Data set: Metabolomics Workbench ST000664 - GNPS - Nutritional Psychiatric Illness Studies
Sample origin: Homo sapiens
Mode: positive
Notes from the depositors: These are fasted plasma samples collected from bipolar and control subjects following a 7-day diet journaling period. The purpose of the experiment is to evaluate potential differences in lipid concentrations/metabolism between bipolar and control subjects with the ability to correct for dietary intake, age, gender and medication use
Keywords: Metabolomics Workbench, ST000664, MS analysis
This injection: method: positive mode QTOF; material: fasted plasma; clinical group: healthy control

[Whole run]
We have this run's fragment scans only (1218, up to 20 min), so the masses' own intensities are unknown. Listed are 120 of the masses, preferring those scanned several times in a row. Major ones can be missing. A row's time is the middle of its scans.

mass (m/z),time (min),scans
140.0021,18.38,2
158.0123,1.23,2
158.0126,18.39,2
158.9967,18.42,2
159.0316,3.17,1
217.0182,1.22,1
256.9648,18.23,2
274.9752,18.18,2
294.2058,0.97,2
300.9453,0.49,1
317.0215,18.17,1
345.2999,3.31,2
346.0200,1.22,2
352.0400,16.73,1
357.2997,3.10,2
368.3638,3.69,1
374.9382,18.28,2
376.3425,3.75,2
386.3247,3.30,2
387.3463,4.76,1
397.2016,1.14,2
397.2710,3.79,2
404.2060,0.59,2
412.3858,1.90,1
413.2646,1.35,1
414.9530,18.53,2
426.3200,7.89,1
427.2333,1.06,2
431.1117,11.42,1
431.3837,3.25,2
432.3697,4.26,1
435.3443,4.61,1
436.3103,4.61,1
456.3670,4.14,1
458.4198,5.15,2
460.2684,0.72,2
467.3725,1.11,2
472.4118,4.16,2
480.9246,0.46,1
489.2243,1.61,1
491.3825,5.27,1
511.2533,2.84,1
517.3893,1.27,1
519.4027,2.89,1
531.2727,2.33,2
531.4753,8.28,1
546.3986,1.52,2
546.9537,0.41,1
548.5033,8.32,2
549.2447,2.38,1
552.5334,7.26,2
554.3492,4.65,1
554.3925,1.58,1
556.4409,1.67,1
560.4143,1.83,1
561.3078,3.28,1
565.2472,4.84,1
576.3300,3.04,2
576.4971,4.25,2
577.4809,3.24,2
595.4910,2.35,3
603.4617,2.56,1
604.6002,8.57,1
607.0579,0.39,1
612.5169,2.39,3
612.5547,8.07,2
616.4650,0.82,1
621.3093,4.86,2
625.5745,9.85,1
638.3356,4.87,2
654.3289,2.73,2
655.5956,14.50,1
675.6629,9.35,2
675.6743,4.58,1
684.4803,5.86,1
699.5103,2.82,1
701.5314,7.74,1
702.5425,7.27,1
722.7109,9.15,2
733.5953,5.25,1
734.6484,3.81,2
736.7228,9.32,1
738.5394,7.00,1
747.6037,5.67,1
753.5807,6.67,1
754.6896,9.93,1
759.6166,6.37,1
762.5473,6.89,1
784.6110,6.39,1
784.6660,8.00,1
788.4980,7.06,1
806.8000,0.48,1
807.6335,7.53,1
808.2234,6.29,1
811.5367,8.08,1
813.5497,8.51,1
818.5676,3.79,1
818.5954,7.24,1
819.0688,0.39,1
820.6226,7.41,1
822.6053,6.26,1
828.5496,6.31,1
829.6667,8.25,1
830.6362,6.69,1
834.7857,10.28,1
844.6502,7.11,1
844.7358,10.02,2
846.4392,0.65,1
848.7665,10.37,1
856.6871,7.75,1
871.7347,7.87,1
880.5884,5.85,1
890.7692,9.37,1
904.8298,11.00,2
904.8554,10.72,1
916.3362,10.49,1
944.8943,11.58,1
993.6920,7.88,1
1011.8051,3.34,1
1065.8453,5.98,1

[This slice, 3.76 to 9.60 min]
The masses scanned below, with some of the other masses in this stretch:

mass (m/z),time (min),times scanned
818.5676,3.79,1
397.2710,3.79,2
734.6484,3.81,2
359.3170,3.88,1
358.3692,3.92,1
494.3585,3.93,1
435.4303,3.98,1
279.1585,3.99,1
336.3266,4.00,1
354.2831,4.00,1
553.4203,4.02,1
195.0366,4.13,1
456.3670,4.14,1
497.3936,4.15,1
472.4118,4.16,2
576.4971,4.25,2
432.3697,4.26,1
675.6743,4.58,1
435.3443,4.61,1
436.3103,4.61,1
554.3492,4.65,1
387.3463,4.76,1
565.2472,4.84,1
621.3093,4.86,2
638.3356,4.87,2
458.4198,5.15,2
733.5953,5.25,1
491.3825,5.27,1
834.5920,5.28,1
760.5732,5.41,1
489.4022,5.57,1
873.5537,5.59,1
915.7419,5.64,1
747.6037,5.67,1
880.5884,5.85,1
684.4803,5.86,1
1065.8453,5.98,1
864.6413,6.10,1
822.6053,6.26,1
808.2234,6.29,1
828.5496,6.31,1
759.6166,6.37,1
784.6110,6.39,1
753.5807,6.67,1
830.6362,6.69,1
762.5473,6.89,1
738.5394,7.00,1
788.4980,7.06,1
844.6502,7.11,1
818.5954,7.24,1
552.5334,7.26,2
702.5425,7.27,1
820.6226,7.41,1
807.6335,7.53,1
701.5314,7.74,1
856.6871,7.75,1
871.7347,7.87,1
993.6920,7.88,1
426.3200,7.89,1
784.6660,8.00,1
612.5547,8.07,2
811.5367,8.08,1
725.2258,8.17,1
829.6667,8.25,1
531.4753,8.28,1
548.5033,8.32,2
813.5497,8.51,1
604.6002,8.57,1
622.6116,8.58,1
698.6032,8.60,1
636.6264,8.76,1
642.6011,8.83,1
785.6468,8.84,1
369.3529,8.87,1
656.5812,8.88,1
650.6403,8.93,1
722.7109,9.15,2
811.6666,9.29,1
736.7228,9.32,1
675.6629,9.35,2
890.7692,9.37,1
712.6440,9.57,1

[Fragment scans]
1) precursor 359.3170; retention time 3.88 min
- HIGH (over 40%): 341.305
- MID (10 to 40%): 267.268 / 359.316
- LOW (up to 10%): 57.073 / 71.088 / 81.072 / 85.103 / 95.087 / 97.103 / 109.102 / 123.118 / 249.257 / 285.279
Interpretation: Tentative: MG 18:0 (C21H42O4, [M+H]+). Class: monoacylglycerol.
Peak assignments:
- 359.316: C21H43O4+ precursor
- 341.305: C21H41O3+
- 285.279: C18H37O2+
- 267.268: C18H35O+
- 249.257: C18H33+
- 123.118: C9H15+
- 109.102: C8H13+
- 95.087: C7H11+

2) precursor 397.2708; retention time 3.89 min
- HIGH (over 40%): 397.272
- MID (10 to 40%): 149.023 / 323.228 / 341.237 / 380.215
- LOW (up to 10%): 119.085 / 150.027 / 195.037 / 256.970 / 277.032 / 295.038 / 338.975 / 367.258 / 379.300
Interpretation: The ion is C21H42KO4+. This ion alone may not settle the call.

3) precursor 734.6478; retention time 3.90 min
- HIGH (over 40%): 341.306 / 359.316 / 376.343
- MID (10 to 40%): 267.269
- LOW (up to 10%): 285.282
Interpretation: Elutes with scan 1, and together they fit one molecule, C21H42O4, as [M+H]+ there and [2M+NH4]+ here. A weak lead: MG 18:0, C21H42O4, [2M+NH4]+. This ion alone may not settle the call. Estimated probability 0.70.
Peak assignments:
- 376.343: C21H46NO4+
- 359.316: C21H43O4+
- 341.306: C21H41O3+
- 267.269: C18H35O+

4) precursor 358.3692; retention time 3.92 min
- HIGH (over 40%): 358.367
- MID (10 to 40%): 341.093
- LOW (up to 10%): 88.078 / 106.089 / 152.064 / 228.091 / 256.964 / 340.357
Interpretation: Tentative composition C22H48NO2+. A better scan would help confirm this.

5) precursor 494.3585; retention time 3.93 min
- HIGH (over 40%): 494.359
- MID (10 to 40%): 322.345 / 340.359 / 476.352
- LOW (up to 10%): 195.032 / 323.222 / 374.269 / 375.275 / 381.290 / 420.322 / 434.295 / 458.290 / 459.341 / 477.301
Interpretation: The ion is C25H53NO6P+. A better scan would help confirm this.

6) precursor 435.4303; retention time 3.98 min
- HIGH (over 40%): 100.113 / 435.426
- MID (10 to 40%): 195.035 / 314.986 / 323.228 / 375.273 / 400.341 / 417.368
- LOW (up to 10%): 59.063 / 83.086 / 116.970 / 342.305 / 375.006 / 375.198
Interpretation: By mass alone: 100.113 C6H14N+, 83.086 C6H11+. Formula: undetermined. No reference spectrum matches.

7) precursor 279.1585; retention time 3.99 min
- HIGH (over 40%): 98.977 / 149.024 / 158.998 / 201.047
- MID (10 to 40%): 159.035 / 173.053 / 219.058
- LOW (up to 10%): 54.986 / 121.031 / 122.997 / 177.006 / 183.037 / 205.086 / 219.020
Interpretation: Likely calcium adduct ion: CaC10H27N2O4+. Estimated probability 0.73.

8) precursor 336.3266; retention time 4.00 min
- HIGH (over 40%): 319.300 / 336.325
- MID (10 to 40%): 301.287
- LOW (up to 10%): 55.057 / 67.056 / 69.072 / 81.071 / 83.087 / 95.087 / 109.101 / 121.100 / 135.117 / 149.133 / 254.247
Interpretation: The ion is C22H42NO+. A better scan would help confirm this. Estimated probability 0.95.
Peak assignments:
- 336.325: C22H42NO+ precursor
- 319.300: C22H39O+
- 254.247: C16H32NO+
- 149.133: C11H17+
- 135.117: C10H15+
- 109.101: C8H13+
- 81.071: C6H9+

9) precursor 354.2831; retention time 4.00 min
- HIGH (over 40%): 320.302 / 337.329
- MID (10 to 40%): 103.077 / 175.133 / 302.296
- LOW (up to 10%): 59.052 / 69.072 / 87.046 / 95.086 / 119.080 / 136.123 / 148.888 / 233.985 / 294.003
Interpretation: By mass alone: 103.077 C5H11O2+, 95.086 C7H11+. Formula: undetermined. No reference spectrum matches.

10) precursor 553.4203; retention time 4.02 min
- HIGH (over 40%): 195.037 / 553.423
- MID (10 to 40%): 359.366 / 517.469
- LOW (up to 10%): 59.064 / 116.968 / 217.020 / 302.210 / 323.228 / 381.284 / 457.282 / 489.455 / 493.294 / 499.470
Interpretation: Formula candidates: C29H62O7P+ 0.38. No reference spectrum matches.

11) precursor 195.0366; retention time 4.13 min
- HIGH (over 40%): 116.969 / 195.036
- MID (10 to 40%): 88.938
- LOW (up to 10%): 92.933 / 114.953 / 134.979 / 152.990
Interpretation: Reads as inorganic or metal-containing ion. Estimated probability 0.80.

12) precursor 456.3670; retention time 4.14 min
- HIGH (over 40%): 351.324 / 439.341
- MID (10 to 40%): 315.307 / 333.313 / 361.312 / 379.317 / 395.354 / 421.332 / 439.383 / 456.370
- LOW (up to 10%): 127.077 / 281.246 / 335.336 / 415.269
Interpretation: Ion C26H50NO5+, likely [M+NH4]+ of C26H46O5; structure open. A better scan would help confirm this. Estimated probability 0.83.
Possible structures for C26H46O5 [M+NH4]+ (probability):
- CCCCCCCCCCCCCCCCCC=C1CC(CO)(COC(C)=O)OC1=O 0.19
- not listed 0.81
Peak assignments:
- 456.370: C26H50NO5+ precursor
- 439.341: C26H47O5+
- 421.332: C26H45O4+
- 395.354: C25H47O3+
- 361.312: C24H41O2+
- 315.307: C23H39+
- 127.077: C7H11O2+

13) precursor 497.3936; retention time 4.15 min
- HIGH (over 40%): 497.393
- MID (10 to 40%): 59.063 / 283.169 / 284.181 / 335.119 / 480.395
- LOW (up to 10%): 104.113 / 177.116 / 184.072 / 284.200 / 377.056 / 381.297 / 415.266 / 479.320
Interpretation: Tentative composition C28H53N2O5+. This ion alone may not settle the call.

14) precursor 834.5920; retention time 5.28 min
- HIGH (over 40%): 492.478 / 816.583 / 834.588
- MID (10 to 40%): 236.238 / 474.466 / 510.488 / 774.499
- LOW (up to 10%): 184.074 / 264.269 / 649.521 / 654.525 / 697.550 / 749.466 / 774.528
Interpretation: Level 3: related to Hex2Cer 38:1;O2, with -C6H12 (-84.0939 Da). Ion C44H84NO13+, neutral C44H83NO13. Reads as C6H12 fewer (shorter chain). The scaffold is a hypothesis.
Peak assignments:
- 834.588: C44H84NO13+ precursor
- 264.269: C18H34N+
- 236.238: C16H30N+

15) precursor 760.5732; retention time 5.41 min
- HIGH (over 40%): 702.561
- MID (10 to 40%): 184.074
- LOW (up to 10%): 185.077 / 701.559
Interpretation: A weak lead: PC 34:2, C42H80NO8P, [M+H]+. The selected precursor is its M+2 isotope peak. Estimated probability 0.55.

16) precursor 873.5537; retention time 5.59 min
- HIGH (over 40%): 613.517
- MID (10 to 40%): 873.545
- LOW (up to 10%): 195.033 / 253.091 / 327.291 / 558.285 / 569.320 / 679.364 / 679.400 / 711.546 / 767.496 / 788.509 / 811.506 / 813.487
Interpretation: [M+H]+ of PI 37:4, C46H81O13P. Estimated probability 0.94.
Peak assignments:
- 873.545: C46H82O13P+ precursor
- 613.517: C40H69O4+
- 327.291: C20H39O3+
- 253.091: C9H17O8+

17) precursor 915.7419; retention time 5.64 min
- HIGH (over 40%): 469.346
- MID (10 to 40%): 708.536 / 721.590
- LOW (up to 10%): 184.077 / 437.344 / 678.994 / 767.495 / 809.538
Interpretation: The ion is C58H100NaO6+. This ion alone may not settle the call. Estimated probability 0.91.

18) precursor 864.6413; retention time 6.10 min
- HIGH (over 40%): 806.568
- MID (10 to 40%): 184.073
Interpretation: Tentative composition C50H91NO8P+. Estimated probability 0.62.
Peak assignments:
- 806.568: C46H81NO8P+
- 184.073: C5H15NO4P+

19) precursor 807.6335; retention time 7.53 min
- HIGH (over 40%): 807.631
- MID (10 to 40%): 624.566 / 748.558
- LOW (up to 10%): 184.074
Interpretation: The ion is C45H89N2NaO6P+.

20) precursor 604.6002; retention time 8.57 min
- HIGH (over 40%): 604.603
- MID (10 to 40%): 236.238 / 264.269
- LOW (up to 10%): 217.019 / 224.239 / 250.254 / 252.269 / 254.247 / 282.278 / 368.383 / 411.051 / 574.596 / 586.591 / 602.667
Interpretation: The ion is C40H78NO2+. Estimated probability 0.99. Likely class: Sphingolipids.
Peak assignments:
- 604.603: C40H78NO2+ precursor
- 586.591: C40H76NO+
- 574.596: C39H76NO+
- 264.269: C18H34N+
- 254.247: C16H32NO+
- 252.269: C17H34N+
- 250.254: C17H32N+
- 236.238: C16H30N+
- 224.239: C15H30N+

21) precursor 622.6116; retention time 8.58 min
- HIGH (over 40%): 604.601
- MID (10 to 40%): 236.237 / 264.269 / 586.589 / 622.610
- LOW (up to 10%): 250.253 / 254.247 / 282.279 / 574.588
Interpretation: A weak lead: Cer 40:1;O2, C40H79NO3, [M+H]+. Estimated probability 0.56.
Peak assignments:
- 622.610: C40H80NO3+ precursor
- 604.601: C40H78NO2+
- 264.269: C18H34N+
- 236.237: C16H30N+

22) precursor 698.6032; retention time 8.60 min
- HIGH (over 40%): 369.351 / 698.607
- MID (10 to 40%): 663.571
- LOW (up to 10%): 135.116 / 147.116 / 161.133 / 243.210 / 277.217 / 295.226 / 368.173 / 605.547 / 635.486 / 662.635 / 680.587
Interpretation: Ion C45H80NO4+, likely [M+NH4]+ of C45H76O4; structure open. Estimated probability 0.98. Likely class: Steroids and steroid derivatives.
Peak assignments:
- 698.607: C45H80NO4+ precursor
- 663.571: C45H75O3+
- 369.351: C27H45+
- 295.226: C18H31O3+

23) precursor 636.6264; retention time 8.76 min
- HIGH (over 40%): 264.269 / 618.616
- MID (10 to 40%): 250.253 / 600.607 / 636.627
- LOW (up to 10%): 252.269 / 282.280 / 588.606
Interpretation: The fragments point to ceramide: Cer 18:1;O2/23:0, C41H81NO3, [M+H]+.
Peak assignments:
- 636.627: C41H82NO3+ precursor
- 618.616: C41H80NO2+
- 600.607: C41H78NO+
- 282.280: C18H36NO+
- 264.269: C18H34N+
- 252.269: C17H34N+
- 250.253: C17H32N+

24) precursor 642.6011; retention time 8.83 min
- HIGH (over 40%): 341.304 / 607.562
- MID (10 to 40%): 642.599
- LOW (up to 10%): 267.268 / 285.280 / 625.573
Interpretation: Level 3: DG 18:0_18:0 | C39H76O5 | [M+NH4]+.
Peak assignments:
- 642.599: C39H80NO5+ precursor
- 341.304: C21H41O3+

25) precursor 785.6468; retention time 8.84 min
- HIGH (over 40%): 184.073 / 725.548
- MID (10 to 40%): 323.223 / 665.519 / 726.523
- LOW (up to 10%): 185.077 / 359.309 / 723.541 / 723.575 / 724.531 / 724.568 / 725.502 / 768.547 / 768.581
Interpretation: Level 3: SM 40:2;O2 | C45H89N2O6P | [M+H]+. Sum composition; the individual chains are not resolved.
Peak assignments:
- 184.073: C5H15NO4P+

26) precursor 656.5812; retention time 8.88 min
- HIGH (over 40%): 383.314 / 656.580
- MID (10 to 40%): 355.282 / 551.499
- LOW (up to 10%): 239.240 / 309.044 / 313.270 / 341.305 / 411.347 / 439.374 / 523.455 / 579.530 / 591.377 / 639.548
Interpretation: triacylglycerol; TG 36:0; C39H74O6; [M+NH4]+.
Peak assignments:
- 656.580: C39H78NO6+ precursor
- 411.347: C25H47O4+
- 383.314: C23H43O4+
- 341.305: C21H41O3+

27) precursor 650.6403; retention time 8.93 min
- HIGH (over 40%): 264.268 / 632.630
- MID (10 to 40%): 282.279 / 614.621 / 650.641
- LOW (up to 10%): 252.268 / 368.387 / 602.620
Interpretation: Level 3: Cer 18:1;O2/24:0 | C42H83NO3 | [M+H]+. Double-bond positions are not determined.
Peak assignments:
- 650.641: C42H84NO3+ precursor
- 614.621: C42H80NO+
- 282.279: C18H36NO+
- 264.268: C18H34N+
- 252.268: C17H34N+

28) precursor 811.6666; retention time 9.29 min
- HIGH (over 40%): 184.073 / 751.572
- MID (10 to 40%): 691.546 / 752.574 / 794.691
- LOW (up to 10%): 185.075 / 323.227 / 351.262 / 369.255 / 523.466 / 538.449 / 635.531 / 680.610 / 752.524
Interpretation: [M+H]+ of SM 42:3;O2, C47H91N2O6P (rule-based lipid annotation).
Peak assignments:
- 680.610: C42H83NO3P+
- 184.073: C5H15NO4P+

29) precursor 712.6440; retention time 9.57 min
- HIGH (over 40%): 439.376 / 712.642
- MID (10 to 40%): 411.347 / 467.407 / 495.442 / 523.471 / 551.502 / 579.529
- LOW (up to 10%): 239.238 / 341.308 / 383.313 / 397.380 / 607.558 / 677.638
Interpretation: triacylglycerol; TG 40:0; C43H82O6; [M+NH4]+. Only the total of carbons and double bonds is known.
Peak assignments:
- 712.642: C43H86NO6+ precursor
- 551.502: C35H67O4+
- 523.471: C33H63O4+
- 495.442: C31H59O4+
- 411.347: C25H47O4+
- 239.238: C16H31O+

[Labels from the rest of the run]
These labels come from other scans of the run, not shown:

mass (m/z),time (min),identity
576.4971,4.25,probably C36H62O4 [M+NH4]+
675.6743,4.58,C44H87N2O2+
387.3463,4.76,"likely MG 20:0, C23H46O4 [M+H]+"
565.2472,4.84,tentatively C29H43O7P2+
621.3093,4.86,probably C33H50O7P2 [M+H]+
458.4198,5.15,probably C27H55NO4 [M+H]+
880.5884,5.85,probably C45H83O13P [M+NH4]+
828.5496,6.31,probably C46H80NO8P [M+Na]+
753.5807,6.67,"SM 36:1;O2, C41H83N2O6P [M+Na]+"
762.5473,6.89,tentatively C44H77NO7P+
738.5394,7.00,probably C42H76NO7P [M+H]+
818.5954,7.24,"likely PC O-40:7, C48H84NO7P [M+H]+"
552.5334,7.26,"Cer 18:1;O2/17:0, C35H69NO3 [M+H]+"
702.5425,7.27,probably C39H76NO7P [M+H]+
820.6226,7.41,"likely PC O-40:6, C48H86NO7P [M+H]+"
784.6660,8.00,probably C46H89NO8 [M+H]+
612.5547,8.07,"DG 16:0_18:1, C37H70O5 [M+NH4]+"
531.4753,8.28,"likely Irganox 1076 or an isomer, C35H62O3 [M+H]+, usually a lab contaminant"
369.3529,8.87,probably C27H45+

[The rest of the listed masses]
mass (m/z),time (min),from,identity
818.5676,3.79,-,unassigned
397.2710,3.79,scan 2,probably C21H42KO4+
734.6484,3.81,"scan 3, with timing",probably [2M+NH4]+ of the molecule that gives 359.3170 (tentatively MG 18:0 or an isomer)
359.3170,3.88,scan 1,"tentatively MG 18:0 or an isomer, C21H42O4 [M+H]+"
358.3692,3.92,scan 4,tentatively C22H48NO2+
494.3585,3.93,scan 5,probably C25H53NO6P+
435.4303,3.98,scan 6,unassigned
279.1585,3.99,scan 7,probably a calcium adduct ion
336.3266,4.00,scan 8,probably C22H42NO+
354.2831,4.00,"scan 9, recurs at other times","unassigned (perhaps background, or a peak's tail)"
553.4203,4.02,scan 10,unassigned
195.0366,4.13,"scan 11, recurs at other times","probably an inorganic or metal-containing ion (perhaps background, or a peak's tail)"
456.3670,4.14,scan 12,probably C26H46O5 [M+NH4]+
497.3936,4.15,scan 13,tentatively C28H53N2O5+
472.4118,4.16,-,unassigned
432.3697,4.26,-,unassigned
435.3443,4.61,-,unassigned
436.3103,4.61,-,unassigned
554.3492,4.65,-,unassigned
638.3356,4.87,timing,probably [M+NH4]+ of the molecule that gives 621.3093 (C33H50O7P2)
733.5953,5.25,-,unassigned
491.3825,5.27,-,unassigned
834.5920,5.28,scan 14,C44H84NO13+
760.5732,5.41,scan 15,perhaps an isotope peak of C42H81NO8P+
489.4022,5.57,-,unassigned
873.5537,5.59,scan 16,"PI 37:4, C46H81O13P [M+H]+"
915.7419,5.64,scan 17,probably C58H100NaO6+
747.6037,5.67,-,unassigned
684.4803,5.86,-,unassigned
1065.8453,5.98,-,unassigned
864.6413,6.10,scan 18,tentatively C50H91NO8P+
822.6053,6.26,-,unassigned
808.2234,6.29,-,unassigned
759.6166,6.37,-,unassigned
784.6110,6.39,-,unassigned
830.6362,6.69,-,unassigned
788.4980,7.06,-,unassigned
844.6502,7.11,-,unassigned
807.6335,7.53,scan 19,probably C45H89N2NaO6P+
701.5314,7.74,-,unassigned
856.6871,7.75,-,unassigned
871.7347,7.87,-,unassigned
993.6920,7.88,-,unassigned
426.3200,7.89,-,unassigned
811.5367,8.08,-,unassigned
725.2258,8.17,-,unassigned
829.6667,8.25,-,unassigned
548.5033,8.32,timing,"probably [M+NH4]+ of the molecule that gives 531.4753 (likely Irganox 1076 or an isomer), usually a lab contaminant"
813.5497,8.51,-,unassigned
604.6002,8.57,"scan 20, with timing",probably [M+H-H2O]+ of the molecule that gives 622.6116 (tentatively Cer 40:1;O2)
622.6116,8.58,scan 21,"tentatively Cer 40:1;O2, C40H79NO3 [M+H]+"
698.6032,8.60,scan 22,probably C45H76O4 [M+NH4]+
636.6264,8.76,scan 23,"Cer 18:1;O2/23:0, C41H81NO3 [M+H]+"
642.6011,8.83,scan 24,"DG 18:0_18:0, C39H76O5 [M+NH4]+"
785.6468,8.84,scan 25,"SM 40:2;O2, C45H89N2O6P [M+H]+"
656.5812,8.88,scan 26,"TG 36:0, C39H74O6 [M+NH4]+"
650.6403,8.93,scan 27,"Cer 18:1;O2/24:0, C42H83NO3 [M+H]+"
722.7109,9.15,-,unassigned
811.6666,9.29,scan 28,"SM 42:3;O2, C47H91N2O6P [M+H]+"
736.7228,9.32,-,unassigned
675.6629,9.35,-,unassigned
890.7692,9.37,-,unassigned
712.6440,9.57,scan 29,"TG 40:0, C43H82O6 [M+NH4]+"

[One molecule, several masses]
- At 3.88 min, 2 masses probably come from one molecule, tentatively MG 18:0 or an isomer (C21H42O4): 359.3170 [M+H]+ and 734.6484 [2M+NH4]+.
- At 4.86 min, 2 masses probably come from one molecule, C33H50O7P2: 621.3093 [M+H]+ and 638.3356 [M+NH4]+.
- At 8.28 min, 2 masses probably come from one molecule, likely Irganox 1076 or an isomer (C35H62O3), usually a lab contaminant: 531.4753 [M+H]+ and 548.5033 [M+NH4]+.
- At 8.58 min, 2 masses probably come from one molecule, tentatively Cer 40:1;O2 (C40H79NO3): 622.6116 [M+H]+ and 604.6002 [M+H-H2O]+.